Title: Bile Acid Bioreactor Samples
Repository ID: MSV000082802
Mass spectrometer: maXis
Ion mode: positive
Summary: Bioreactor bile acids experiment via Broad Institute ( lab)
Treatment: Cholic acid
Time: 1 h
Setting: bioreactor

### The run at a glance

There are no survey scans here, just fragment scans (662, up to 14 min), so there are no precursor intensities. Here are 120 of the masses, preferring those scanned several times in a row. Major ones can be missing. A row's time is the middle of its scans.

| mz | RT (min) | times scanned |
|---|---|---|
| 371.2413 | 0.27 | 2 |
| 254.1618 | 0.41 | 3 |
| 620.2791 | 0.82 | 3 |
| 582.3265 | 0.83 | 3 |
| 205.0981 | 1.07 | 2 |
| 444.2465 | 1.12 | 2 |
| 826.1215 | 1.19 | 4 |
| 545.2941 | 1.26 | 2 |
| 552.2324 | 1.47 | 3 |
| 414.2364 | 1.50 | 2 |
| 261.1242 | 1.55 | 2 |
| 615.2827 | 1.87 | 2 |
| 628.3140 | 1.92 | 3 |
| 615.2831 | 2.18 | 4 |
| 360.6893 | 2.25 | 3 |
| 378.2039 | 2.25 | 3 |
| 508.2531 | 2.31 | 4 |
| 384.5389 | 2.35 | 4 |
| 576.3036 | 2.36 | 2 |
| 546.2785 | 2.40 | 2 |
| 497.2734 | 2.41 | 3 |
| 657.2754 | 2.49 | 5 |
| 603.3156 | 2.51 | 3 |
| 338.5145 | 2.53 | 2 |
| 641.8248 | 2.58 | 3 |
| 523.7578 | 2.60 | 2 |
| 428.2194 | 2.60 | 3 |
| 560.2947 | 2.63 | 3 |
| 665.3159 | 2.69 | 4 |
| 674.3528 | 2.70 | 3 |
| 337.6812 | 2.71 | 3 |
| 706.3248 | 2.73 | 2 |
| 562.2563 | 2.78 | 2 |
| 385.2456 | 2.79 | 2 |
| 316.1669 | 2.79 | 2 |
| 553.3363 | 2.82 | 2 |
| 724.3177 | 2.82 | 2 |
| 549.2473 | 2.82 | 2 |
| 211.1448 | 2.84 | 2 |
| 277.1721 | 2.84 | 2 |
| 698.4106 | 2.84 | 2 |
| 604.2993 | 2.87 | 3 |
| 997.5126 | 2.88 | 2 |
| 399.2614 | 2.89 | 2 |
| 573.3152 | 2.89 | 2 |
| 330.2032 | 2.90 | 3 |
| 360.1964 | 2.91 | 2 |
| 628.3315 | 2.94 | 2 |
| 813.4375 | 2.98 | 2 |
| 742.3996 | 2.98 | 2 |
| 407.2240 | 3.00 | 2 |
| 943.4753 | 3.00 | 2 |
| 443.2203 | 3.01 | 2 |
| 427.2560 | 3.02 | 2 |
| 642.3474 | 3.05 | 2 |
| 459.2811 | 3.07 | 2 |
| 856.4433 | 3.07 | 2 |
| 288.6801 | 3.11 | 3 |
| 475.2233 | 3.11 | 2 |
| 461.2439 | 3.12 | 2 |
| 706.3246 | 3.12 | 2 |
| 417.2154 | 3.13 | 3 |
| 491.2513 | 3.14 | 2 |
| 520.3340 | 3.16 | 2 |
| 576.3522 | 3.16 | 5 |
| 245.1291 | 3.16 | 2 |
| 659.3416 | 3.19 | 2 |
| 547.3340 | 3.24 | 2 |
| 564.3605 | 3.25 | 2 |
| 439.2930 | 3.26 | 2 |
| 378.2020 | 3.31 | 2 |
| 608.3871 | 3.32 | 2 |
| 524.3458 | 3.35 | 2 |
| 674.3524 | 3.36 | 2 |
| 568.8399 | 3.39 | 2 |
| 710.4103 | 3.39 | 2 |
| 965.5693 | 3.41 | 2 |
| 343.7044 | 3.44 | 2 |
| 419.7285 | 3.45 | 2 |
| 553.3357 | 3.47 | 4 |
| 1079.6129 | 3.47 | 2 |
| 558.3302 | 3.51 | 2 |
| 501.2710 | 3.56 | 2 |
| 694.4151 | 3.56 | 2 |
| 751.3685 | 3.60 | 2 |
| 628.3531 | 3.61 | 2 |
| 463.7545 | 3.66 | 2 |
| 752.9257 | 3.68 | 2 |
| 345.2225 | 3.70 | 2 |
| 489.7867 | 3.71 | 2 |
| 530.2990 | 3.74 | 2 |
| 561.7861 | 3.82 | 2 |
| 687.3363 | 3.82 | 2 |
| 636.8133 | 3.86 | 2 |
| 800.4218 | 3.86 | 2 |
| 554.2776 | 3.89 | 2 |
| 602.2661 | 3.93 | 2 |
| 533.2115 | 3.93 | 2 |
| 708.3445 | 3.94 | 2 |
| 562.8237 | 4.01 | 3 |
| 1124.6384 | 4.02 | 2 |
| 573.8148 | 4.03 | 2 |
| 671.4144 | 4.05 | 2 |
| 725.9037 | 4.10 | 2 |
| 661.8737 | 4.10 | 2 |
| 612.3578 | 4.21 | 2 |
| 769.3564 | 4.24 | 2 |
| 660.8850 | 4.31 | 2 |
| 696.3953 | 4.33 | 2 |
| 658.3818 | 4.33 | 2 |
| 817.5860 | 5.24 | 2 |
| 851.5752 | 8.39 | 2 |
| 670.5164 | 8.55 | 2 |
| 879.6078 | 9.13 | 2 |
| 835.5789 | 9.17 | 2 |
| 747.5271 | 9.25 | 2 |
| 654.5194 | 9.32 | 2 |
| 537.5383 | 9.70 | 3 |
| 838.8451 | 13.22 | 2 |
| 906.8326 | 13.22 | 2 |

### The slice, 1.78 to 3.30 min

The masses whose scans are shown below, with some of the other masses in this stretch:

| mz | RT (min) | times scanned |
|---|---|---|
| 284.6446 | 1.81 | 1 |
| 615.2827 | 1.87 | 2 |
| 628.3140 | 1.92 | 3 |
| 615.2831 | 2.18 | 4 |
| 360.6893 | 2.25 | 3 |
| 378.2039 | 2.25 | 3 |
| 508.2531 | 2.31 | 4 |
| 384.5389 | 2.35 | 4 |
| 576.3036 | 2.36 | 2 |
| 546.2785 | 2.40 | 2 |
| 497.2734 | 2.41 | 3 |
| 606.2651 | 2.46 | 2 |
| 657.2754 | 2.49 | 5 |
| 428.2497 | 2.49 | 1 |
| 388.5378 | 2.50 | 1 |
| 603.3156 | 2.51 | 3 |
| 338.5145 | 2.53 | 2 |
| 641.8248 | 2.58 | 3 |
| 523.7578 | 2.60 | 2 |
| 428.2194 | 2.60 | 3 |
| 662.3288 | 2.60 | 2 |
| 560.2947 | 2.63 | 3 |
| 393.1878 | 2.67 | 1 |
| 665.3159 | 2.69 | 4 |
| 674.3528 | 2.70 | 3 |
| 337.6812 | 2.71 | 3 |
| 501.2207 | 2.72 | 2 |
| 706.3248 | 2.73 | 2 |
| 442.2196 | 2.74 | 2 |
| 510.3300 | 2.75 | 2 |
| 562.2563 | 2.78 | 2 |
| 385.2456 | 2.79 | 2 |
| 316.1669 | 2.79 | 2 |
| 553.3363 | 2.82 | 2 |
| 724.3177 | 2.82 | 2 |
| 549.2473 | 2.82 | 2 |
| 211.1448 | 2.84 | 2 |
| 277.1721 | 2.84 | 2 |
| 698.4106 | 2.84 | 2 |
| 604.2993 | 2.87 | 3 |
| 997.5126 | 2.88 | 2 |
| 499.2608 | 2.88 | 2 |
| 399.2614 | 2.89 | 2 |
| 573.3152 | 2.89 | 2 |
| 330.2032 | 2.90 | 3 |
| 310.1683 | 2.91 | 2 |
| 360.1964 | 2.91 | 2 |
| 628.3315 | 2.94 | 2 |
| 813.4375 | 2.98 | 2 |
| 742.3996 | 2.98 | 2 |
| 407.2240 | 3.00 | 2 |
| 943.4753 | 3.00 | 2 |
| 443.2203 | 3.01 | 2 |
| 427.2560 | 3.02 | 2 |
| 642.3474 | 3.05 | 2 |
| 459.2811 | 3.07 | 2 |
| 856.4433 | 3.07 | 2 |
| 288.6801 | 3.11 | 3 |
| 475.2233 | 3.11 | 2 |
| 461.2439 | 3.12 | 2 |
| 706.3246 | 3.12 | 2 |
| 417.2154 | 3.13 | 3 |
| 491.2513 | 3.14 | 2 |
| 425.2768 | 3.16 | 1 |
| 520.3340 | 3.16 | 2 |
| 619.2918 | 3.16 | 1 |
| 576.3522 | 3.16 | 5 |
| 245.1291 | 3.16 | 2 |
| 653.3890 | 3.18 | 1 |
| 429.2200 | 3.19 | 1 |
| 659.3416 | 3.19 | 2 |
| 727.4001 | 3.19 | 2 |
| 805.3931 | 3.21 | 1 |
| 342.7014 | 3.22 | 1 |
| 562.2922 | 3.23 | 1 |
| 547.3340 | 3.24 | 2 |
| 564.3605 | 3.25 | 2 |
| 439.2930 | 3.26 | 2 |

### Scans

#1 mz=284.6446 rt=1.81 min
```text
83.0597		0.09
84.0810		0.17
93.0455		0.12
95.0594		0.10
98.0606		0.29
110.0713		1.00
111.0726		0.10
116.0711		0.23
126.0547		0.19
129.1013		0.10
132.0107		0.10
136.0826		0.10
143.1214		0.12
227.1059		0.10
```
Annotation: Small ions: 84.0810 C5H10N+. No confident formula. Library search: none.

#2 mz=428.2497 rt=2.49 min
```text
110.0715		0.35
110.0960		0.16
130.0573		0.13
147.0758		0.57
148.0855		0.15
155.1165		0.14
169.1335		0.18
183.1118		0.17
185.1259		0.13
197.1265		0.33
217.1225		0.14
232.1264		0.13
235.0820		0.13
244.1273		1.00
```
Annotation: Best ion formula, uncertain: C19H34N5O6+. The call may need more than this one scan.
Peak formulas, by exact mass:
110.0715 C5H8N3+
110.0960 C7H12N+
147.0758 C5H11N2O3+
148.0855 C8H10N3+
169.1335 C9H17N2O+
183.1118 C9H15N2O2+
217.1225 C14H17O2+
235.0820 C10H11N4O3+

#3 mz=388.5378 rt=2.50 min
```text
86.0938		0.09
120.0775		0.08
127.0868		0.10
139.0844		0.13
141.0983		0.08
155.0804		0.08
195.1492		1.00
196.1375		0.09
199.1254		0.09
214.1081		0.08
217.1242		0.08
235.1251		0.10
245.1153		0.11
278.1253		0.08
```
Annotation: No confident formula. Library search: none.

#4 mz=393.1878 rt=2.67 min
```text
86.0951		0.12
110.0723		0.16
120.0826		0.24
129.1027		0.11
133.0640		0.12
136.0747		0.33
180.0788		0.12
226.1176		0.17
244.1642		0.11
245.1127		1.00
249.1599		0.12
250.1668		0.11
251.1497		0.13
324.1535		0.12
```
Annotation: Small ions: 86.0951 C5H12N+. Formula candidates: C16H29N2O9+ 0.11. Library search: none.

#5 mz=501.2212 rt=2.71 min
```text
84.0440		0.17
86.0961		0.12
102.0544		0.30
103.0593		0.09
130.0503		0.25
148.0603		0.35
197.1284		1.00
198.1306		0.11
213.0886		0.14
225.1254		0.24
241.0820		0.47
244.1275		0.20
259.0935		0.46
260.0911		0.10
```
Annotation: Ion C21H33N4O10+, likely [M+H]+ of C21H32N4O10; structure open. Class: Polypeptides.
Peak formulas, by exact mass:
84.0440 C4H6NO+
86.0961 C5H12N+
102.0544 C4H8NO2+
130.0503 C5H8NO3+
148.0603 C5H10NO4+
197.1284 C10H17N2O2+
241.0820 C10H13N2O5+
244.1275 C10H18N3O4+
260.0911 C14H14NO4+
Chance of each structure for C21H32N4O10 [M+H]+:
CC(C)CC(NC(=O)C1CCC(=O)N1)C(=O)NC(CCC(=O)O)C(=O)NC(CCC(=O)O)C(=O)O (in silico) 8%
CCC(C)C(NC(=O)C1CCC(=O)N1)C(=O)NC(CCC(=O)O)C(=O)NC(CCC(=O)O)C(=O)O (in silico) 7%
something else 85%

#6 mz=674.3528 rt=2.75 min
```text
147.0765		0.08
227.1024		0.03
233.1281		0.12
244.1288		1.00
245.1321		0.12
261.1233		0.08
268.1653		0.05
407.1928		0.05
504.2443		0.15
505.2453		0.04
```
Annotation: Tentatively CC(N)C(=O)NC(C(=O)N1CCCC1C(=O)NC(Cc1ccc(O)cc1)C(=O)N1CCCC1C(=O)NC(CCC(N)=O)C(=O)O)C(C)C or a related isomer (C32H47N7O9, [M+H]+).
Peak formulas, by exact mass:
147.0765 C5H11N2O3+
233.1281 C13H17N2O2+
261.1233 C14H17N2O3+
268.1653 C13H22N3O3+

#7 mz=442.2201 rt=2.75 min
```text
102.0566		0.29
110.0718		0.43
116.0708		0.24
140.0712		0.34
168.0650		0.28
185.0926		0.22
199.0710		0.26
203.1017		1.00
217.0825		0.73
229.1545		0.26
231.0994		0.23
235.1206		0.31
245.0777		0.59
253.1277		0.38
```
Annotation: Small ions: 116.0708 C5H10NO2+, 102.0566 C4H8NO2+. No confident formula. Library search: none.

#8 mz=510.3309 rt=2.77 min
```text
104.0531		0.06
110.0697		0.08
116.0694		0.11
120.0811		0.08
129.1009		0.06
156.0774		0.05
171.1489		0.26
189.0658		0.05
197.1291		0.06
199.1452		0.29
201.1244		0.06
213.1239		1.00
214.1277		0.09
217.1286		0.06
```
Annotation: Likely CC(C)C(N)C(=O)NC(C(=O)NC(C(=O)N1CCCC1C(=O)N1CCCC1C(=O)O)C(C)C)C(C)C or a close isomer (C25H43N5O6, [M+H]+). Class: Polypeptides. A better scan would help confirm this.
Peak formulas, by exact mass:
110.0697 C5H8N3+
120.0811 C8H10N+
156.0774 C6H10N3O2+
171.1489 C9H19N2O+
189.0658 C10H9N2O2+
197.1291 C10H17N2O2+
199.1452 C10H19N2O2+
201.1244 C9H17N2O3+
213.1239 C10H17N2O3+
217.1286 C8H17N4O3+

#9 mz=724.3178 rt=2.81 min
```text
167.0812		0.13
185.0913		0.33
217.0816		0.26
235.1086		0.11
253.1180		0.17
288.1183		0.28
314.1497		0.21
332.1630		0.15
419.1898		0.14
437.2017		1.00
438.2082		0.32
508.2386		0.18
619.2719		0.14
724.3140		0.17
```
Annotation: Ion C31H46N7O13+, likely [M+H]+ of C31H45N7O13; structure open. Class: Polypeptides.
Peak formulas, by exact mass:
167.0812 C8H11N2O2+
185.0913 C8H13N2O3+
235.1086 C12H15N2O3+
619.2719 C28H39N6O10+
724.3140 precursor
Chance of each structure for C31H45N7O13 [M+H]+:
CC(NC(=O)C(CCC(=O)O)NC(=O)C(N)CO)C(=O)N1CCCC1C(=O)NC(CO)C(=O)NC(Cc1ccccc1)C(=O)NC(CO)C(=O)O (in silico) 16%
CC(NC(=O)C(CO)NC(=O)C(N)CCC(=O)O)C(=O)N1CCCC1C(=O)NC(CO)C(=O)NC(Cc1ccccc1)C(=O)NC(CO)C(=O)O (in silico) 4%
something else 80%

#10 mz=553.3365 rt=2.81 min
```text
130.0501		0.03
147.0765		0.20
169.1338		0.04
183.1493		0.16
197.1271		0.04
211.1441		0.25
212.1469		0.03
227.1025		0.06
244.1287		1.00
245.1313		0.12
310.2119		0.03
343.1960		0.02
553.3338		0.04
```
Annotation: Tentatively CC(C)CC(N)C(=O)N1CCCC1C(=O)NC(C(=O)N1CCCC1C(=O)NC(CCC(N)=O)C(=O)O)C(C)C or a related isomer (C26H44N6O7, [M+H]+).
Peak formulas, by exact mass:
147.0765 C5H11N2O3+
183.1493 C10H19N2O+
211.1441 C11H19N2O2+
244.1287 C10H18N3O4+
553.3338 precursor

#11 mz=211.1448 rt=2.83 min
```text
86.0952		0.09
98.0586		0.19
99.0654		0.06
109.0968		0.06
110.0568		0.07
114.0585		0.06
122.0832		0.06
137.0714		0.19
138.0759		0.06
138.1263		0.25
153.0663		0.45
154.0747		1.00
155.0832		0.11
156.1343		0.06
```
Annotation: Tentatively Cyclo(proline-leucine), CC(C)CC1NC(=O)C2CCCN2C1=O or a related isomer (C11H18N2O2, [M+H]+).
Peak formulas, by exact mass:
86.0952 C5H12N+
98.0586 C5H8NO+
137.0714 C7H9N2O+ loss of C4H10O
138.1263 C9H16N+ loss of C2H3NO2
153.0663 C7H9N2O2+ loss of C4H10
155.0832 C7H11N2O2+ loss of C4H8
Chance of each structure for C11H18N2O2 [M+H]+:
Cyclo(proline-leucine), CC(C)CC1NC(=O)C2CCCN2C1=O 33%
something else 67%

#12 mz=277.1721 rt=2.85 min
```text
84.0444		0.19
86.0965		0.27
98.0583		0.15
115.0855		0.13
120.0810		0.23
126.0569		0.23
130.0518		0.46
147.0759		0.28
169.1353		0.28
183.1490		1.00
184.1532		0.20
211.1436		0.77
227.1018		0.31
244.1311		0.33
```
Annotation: Small ions: 115.0855 C5H11N2O+, 86.0965 C5H12N+. No confident formula. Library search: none.

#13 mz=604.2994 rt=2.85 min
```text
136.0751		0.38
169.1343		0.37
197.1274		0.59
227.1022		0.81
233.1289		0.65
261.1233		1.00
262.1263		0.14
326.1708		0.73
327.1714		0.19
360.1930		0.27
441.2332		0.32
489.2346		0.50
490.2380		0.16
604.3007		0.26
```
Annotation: Likely beta-casochemotide-1, CC(C)C(NC(=O)C1CCCN1C(=O)C(N)Cc1ccc(O)cc1)C(=O)NC(CCC(=O)O)C(=O)N1CCCC1C(=O)O or a close isomer (C29H41N5O9, [M+H]+). Class: Polypeptides.
Peak formulas, by exact mass:
136.0751 C8H10NO+
169.1343 C9H17N2O+
197.1274 C10H17N2O2+
227.1022 C10H15N2O4+
233.1289 C13H17N2O2+
261.1233 C14H17N2O3+
489.2346 C24H33N4O7+
604.3007 precursor

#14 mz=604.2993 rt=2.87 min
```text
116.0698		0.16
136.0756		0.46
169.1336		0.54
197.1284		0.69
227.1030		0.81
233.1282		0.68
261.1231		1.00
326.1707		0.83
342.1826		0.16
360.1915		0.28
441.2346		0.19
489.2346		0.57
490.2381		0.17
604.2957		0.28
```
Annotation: Likely beta-casochemotide-1, CC(C)C(NC(=O)C1CCCN1C(=O)C(N)Cc1ccc(O)cc1)C(=O)NC(CCC(=O)O)C(=O)N1CCCC1C(=O)O or a close isomer (C29H41N5O9, [M+H]+). Class: Polypeptides.
Peak formulas, by exact mass:
116.0698 C5H10NO2+
136.0756 C8H10NO+
169.1336 C9H17N2O+
197.1284 C10H17N2O2+
227.1030 C10H15N2O4+
233.1282 C13H17N2O2+
261.1231 C14H17N2O3+
342.1826 C19H24N3O3+
489.2346 C24H33N4O7+
604.2957 precursor

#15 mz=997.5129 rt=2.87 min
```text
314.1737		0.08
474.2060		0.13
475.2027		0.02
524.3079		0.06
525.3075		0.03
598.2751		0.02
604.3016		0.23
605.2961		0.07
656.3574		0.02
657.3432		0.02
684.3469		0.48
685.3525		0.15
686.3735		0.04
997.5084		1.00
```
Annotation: Best ion formula, uncertain: C46H69N12O13+.

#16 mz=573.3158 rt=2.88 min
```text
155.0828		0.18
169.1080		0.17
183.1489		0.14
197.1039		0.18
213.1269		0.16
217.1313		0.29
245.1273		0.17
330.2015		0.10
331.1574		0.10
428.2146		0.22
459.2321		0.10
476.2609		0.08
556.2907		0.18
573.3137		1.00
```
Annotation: Ion C27H41N8O6+, likely [M+H]+ of C27H40N8O6; structure open. Class: Polypeptides. A better scan would help confirm this.
Peak formulas, by exact mass:
155.0828 C7H11N2O2+
169.1080 C7H13N4O+
183.1489 C10H19N2O+
213.1269 C15H17O+
459.2321 C22H31N6O5+
476.2609 C22H34N7O5+ loss of C5H7NO
556.2907 C27H38N7O6+ loss of NH3
573.3137 precursor

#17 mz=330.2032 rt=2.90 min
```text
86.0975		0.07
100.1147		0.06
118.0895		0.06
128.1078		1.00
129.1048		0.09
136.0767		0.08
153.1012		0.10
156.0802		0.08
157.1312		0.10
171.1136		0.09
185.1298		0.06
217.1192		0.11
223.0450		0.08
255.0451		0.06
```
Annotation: Ion C15H28N3O5+, likely [M+H]+ of C15H27N3O5; structure open. A better scan would help confirm this.
Peak formulas, by exact mass:
86.0975 C5H12N+
128.1078 C7H14NO+
136.0767 C8H10NO+
153.1012 C8H13N2O+
156.0802 C11H10N+
171.1136 C8H15N2O2+
185.1298 C9H17N2O2+
217.1192 C9H17N2O4+

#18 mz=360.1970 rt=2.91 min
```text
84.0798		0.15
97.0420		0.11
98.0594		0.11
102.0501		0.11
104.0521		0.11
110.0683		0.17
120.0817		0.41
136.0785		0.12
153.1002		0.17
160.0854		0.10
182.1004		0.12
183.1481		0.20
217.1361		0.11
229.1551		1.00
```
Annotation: Ion C16H30N3O4S+, likely [M+H]+ of C16H29N3O4S; structure open. A better scan would help confirm this.
Peak formulas, by exact mass:
84.0798 C5H10N+
98.0594 C5H8NO+
104.0521 C4H10NS+
120.0817 C8H10N+
136.0785 C5H14NOS+
160.0854 C9H10N3+
182.1004 C10H16NS+
183.1481 C10H19N2O+
229.1551 C11H21N2O3+
Chance of each structure for C16H29N3O4S [M+H]+:
Met-Pro-Ile, CCC(C)C(NC(=O)C1CCCN1C(=O)C(N)CCSC)C(=O)O 21%
Met-Pro-Leu, CSCCC(N)C(=O)N1CCCC1C(=O)NC(CC(C)C)C(=O)O 17%
something else 62%

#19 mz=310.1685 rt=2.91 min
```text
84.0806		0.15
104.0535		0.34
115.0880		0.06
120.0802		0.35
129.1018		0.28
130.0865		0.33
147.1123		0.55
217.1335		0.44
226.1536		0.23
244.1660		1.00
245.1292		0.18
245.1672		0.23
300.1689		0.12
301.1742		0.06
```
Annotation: Small ions: 115.0880 C5H11N2O+, 84.0806 C5H10N+. No confident formula. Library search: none.

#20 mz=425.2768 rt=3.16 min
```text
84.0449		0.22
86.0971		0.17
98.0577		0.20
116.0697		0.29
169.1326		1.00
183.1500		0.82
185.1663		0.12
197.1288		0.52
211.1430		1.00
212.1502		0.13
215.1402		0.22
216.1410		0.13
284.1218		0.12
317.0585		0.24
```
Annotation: Ion C21H37N4O5+, likely [M+H]+ of C21H36N4O5; structure open. A better scan would help confirm this.
Peak formulas, by exact mass:
84.0449 C4H6NO+
86.0971 C5H12N+
116.0697 C5H10NO2+
169.1326 C9H17N2O+
183.1500 C10H19N2O+
185.1663 C10H21N2O+
197.1288 C10H17N2O2+
211.1430 C11H19N2O2+
215.1402 C10H19N2O3+
216.1410 C14H18NO+
284.1218 C12H18N3O5+
Chance of each structure for C21H36N4O5 [M+H]+:
CC(C)CC(N)C(=O)N1CCCC1C(=O)NC(C(=O)N1CCCC1C(=O)O)C(C)C (in silico) 13%
CCC(C)C(N)C(=O)N1CCCC1C(=O)NC(C(=O)N1CCCC1C(=O)O)C(C)C (in silico) 4%
something else 83%

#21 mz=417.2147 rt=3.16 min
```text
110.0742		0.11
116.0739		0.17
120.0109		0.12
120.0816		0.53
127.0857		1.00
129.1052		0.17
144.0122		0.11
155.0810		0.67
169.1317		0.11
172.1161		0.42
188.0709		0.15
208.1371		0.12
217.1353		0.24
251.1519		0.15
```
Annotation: Ion C21H29N4O5+, likely [M+H]+ of C21H28N4O5; structure open. A better scan would help confirm this.
Peak formulas, by exact mass:
120.0816 C8H10N+
127.0857 C6H11N2O+
155.0810 C7H11N2O2+
169.1317 C9H17N2O+
188.0709 C11H10NO2+
217.1353 C13H17N2O+
Chance of each structure for C21H28N4O5 [M+H]+:
NCC(=O)N1CCCC1C(=O)NC(Cc1ccccc1)C(=O)N1CCCC1C(=O)O (in silico) 15%
something else 85%

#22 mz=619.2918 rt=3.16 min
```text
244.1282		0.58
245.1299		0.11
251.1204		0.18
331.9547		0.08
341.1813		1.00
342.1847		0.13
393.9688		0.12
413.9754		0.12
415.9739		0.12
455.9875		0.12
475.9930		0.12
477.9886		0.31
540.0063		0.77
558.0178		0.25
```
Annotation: Ion C29H43N6O7S+, likely [M+H]+ of C29H42N6O7S; structure open.

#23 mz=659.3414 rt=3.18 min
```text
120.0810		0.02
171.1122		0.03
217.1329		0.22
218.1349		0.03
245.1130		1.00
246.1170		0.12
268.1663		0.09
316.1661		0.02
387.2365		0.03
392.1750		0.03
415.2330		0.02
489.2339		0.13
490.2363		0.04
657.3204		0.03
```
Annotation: Likely CC(NC(=O)C(N)C(C)C)C(=O)N1CCCC1C(=O)NC(Cc1ccccc1)C(=O)N1CCCC1C(=O)NC(CCC(=O)O)C(=O)O or a close isomer (C32H46N6O9, [M+H]+). Class: Carboxylic acids and derivatives.
Peak formulas, by exact mass:
217.1329 C13H17N2O+
268.1663 C13H22N3O3+

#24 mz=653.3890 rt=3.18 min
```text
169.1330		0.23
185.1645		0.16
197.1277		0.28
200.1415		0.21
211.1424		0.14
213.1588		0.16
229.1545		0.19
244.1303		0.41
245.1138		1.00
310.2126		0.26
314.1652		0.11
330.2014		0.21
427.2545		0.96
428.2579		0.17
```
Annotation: Tentatively CC(C)CC(NC(=O)C(N)C(C)C)C(=O)N1CCCC1C(=O)NC(C(=O)N1CCCC1C(=O)NC(CCC(=O)O)C(=O)O)C(C)C or a related isomer (C31H52N6O9, [M+H]+).
Peak formulas, by exact mass:
169.1330 C9H17N2O+
185.1645 C10H21N2O+
197.1277 C10H17N2O2+
213.1588 C11H21N2O2+
229.1545 C11H21N2O3+
244.1303 C10H18N3O4+
310.2126 C16H28N3O3+
Chance of each structure for C31H52N6O9 [M+H]+:
CC(C)CC(NC(=O)C(N)C(C)C)C(=O)N1CCCC1C(=O)NC(C(=O)N1CCCC1C(=O)NC(CCC(=O)O)C(=O)O)C(C)C 33%
something else 67%

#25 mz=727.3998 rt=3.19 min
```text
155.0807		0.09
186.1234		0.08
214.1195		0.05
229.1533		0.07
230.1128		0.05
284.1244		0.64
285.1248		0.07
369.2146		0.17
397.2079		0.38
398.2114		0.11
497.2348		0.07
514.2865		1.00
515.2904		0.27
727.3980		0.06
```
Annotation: Best ion formula, uncertain: C32H55N8O11+.
Peak formulas, by exact mass:
186.1234 C8H16N3O2+
214.1195 C9H16N3O3+
727.3980 precursor

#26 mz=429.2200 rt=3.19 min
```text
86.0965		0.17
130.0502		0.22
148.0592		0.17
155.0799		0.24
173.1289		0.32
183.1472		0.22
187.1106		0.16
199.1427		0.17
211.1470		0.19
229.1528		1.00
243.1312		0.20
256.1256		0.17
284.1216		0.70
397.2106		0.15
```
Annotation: Small ions: 86.0965 C5H12N+. No confident formula. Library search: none.

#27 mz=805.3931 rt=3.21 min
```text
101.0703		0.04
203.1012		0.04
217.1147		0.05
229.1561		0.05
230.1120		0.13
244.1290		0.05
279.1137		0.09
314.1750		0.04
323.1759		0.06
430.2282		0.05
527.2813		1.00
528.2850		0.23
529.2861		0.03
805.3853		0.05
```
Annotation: Ion C37H57N8O10S+, likely [M+H]+ of C37H56N8O10S; structure open.
Peak formulas, by exact mass:
101.0703 C4H9N2O+
805.3853 precursor
Chance of each structure for C37H56N8O10S [M+H]+:
CSCCC(N)C(=O)NC(Cc1ccccc1)C(=O)N1CCCC1C(=O)N1CCCC1C(=O)NC(CCC(N)=O)C(=O)NC(CO)C(=O)NC(C(=O)O)C(C)C (in silico) 21%
something else 79%

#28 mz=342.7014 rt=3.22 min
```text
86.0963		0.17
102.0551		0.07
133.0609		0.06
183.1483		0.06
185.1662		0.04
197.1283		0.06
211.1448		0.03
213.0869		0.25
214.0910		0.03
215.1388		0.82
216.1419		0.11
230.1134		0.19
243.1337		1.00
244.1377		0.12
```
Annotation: Small ions: 102.0551 C4H8NO2+, 86.0963 C5H12N+. No confident formula. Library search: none.

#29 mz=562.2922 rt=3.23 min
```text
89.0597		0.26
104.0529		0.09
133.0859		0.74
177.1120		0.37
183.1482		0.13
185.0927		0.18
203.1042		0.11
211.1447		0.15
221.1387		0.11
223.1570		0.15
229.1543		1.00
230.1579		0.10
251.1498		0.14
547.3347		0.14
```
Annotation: Ion C24H44N5O8S+, likely [M+H]+ of C24H43N5O8S; structure open.
Peak formulas, by exact mass:
89.0597 C4H9O2+
104.0529 C4H10NS+
133.0859 C6H13O3+
183.1482 C10H19N2O+
185.0927 C8H13N2O3+
203.1042 C8H15N2O4+
211.1447 C11H19N2O2+
229.1543 C11H21N2O3+

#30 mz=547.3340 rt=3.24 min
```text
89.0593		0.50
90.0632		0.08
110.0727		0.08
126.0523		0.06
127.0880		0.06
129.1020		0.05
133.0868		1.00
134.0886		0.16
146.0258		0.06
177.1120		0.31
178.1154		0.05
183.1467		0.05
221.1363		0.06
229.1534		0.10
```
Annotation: Likely dodecaethylene glycol, OCCOCCOCCOCCOCCOCCOCCOCCOCCOCCOCCOCCO (C24H50O13, [M+H]+). Class: Organooxygen compounds.
Peak formulas, by exact mass:
89.0593 C4H9O2+
133.0868 C6H13O3+
177.1120 C8H17O4+
221.1363 C10H21O5+
Chance of each structure for C24H50O13 [M+H]+:
dodecaethylene glycol, OCCOCCOCCOCCOCCOCCOCCOCCOCCOCCOCCOCCO 84%
OCCOCCOCCOCCOCCOCCCCOCCOCCOCCOCCOCCOO 4%
something else 12%

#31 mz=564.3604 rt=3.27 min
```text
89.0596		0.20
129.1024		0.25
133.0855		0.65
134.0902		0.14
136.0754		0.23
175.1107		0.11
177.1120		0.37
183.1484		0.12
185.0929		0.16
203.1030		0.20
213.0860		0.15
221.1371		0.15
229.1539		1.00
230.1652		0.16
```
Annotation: Comes out with scan 30, and together they fit one molecule, C24H50O13, as [M+H]+ there and [M+NH4]+ here. The ion is then C24H54NO13+.
Peak formulas, by exact mass:
89.0596 C4H9O2+
133.0855 C6H13O3+
175.1107 C12H15O+
177.1120 C8H17O4+
221.1371 C10H21O5+

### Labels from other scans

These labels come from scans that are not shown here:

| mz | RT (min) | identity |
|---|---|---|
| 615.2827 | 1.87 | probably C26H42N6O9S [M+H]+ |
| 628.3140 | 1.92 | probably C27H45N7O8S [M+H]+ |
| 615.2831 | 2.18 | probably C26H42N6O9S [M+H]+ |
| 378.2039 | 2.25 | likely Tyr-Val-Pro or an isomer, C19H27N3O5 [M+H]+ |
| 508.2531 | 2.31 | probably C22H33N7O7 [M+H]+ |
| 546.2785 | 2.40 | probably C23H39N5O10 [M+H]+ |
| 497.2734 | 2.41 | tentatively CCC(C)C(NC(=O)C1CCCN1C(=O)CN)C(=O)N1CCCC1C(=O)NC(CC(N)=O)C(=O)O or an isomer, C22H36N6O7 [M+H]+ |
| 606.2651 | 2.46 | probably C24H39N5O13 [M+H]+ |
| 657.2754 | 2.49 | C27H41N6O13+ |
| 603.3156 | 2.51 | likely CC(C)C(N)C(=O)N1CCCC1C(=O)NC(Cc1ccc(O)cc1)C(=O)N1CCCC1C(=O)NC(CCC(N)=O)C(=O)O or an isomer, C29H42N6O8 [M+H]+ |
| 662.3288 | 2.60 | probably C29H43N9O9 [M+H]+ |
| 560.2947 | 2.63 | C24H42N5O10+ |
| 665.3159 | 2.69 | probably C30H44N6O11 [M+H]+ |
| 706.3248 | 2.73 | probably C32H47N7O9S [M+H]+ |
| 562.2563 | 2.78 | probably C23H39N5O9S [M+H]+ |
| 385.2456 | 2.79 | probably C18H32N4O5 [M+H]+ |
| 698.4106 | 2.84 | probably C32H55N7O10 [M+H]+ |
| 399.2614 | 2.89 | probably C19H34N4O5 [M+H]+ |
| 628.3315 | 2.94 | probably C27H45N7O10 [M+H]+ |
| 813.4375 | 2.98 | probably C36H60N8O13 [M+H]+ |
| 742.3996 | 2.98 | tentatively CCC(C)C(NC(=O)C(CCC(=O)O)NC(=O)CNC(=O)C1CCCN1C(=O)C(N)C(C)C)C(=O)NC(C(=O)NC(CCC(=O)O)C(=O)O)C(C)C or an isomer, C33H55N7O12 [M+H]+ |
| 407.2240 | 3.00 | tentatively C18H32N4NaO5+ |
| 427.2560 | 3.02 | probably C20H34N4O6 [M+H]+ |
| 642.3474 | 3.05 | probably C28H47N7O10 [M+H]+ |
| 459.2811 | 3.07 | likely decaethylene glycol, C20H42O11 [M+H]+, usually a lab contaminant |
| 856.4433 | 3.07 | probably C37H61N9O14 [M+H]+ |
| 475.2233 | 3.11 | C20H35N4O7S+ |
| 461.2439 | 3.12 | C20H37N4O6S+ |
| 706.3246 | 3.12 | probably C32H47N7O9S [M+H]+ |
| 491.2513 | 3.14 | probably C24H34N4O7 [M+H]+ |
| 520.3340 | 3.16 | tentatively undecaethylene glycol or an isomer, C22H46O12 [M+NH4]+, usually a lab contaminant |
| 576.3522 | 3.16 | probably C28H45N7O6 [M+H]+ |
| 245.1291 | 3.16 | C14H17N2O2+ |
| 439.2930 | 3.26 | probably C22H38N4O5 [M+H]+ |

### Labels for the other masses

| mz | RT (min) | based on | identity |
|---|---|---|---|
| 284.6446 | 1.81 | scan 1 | unassigned |
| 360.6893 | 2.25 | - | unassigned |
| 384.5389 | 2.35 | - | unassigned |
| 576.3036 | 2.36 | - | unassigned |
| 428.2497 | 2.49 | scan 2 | tentatively C19H34N5O6+ |
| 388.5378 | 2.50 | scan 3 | unassigned |
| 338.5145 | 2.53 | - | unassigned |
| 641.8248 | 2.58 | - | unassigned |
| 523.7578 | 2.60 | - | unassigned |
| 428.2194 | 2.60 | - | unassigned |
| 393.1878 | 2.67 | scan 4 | unassigned |
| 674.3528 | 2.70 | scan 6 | tentatively CC(N)C(=O)NC(C(=O)N1CCCC1C(=O)NC(Cc1ccc(O)cc1)C(=O)N1CCCC1C(=O)NC(CCC(N)=O)C(=O)O)C(C)C or an isomer, C32H47N7O9 [M+H]+ |
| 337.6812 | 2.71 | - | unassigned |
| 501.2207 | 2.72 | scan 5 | probably C21H32N4O10 [M+H]+ |
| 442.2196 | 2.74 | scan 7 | unassigned |
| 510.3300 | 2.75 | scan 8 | likely CC(C)C(N)C(=O)NC(C(=O)NC(C(=O)N1CCCC1C(=O)N1CCCC1C(=O)O)C(C)C)C(C)C or an isomer, C25H43N5O6 [M+H]+ |
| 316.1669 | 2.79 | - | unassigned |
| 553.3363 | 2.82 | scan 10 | tentatively CC(C)CC(N)C(=O)N1CCCC1C(=O)NC(C(=O)N1CCCC1C(=O)NC(CCC(N)=O)C(=O)O)C(C)C or an isomer, C26H44N6O7 [M+H]+ |
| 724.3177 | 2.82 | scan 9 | probably C31H45N7O13 [M+H]+ |
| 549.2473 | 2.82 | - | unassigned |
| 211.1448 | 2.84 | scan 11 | tentatively Cyclo(proline-leucine) or an isomer, C11H18N2O2 [M+H]+ |
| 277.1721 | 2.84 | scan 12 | unassigned |
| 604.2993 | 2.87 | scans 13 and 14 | likely beta-casochemotide-1 or an isomer, C29H41N5O9 [M+H]+ |
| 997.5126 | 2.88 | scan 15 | tentatively C46H69N12O13+ |
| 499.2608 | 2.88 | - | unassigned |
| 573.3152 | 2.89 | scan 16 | probably C27H40N8O6 [M+H]+ |
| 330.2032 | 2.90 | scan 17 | probably C15H27N3O5 [M+H]+ |
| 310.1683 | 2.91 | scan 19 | unassigned |
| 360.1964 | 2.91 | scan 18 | probably C16H29N3O4S [M+H]+ |
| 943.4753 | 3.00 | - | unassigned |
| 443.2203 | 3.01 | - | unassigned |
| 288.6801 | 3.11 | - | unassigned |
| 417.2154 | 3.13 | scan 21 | probably C21H28N4O5 [M+H]+ |
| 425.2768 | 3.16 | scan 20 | probably C21H36N4O5 [M+H]+ |
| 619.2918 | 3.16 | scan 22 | probably C29H42N6O7S [M+H]+ |
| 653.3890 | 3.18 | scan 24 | tentatively CC(C)CC(NC(=O)C(N)C(C)C)C(=O)N1CCCC1C(=O)NC(C(=O)N1CCCC1C(=O)NC(CCC(=O)O)C(=O)O)C(C)C or an isomer, C31H52N6O9 [M+H]+ |
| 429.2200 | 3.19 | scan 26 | unassigned |
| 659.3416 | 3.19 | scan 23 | likely CC(NC(=O)C(N)C(C)C)C(=O)N1CCCC1C(=O)NC(Cc1ccccc1)C(=O)N1CCCC1C(=O)NC(CCC(=O)O)C(=O)O or an isomer, C32H46N6O9 [M+H]+ |
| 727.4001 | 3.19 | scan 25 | tentatively C32H55N8O11+ |
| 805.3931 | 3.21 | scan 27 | probably C37H56N8O10S [M+H]+ |
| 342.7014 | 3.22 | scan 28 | unassigned |
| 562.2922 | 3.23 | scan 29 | probably C24H43N5O8S [M+H]+ |
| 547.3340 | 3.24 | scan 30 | likely dodecaethylene glycol, C24H50O13 [M+H]+, usually a lab contaminant |
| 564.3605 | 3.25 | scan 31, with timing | probably [M+NH4]+ of the molecule that gives 547.3340 (likely dodecaethylene glycol), usually a lab contaminant |

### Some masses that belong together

- At 3.24 min, 2 masses probably come from one molecule, likely dodecaethylene glycol (C24H50O13), usually a lab contaminant: 547.3340 [M+H]+ and 564.3605 [M+NH4]+.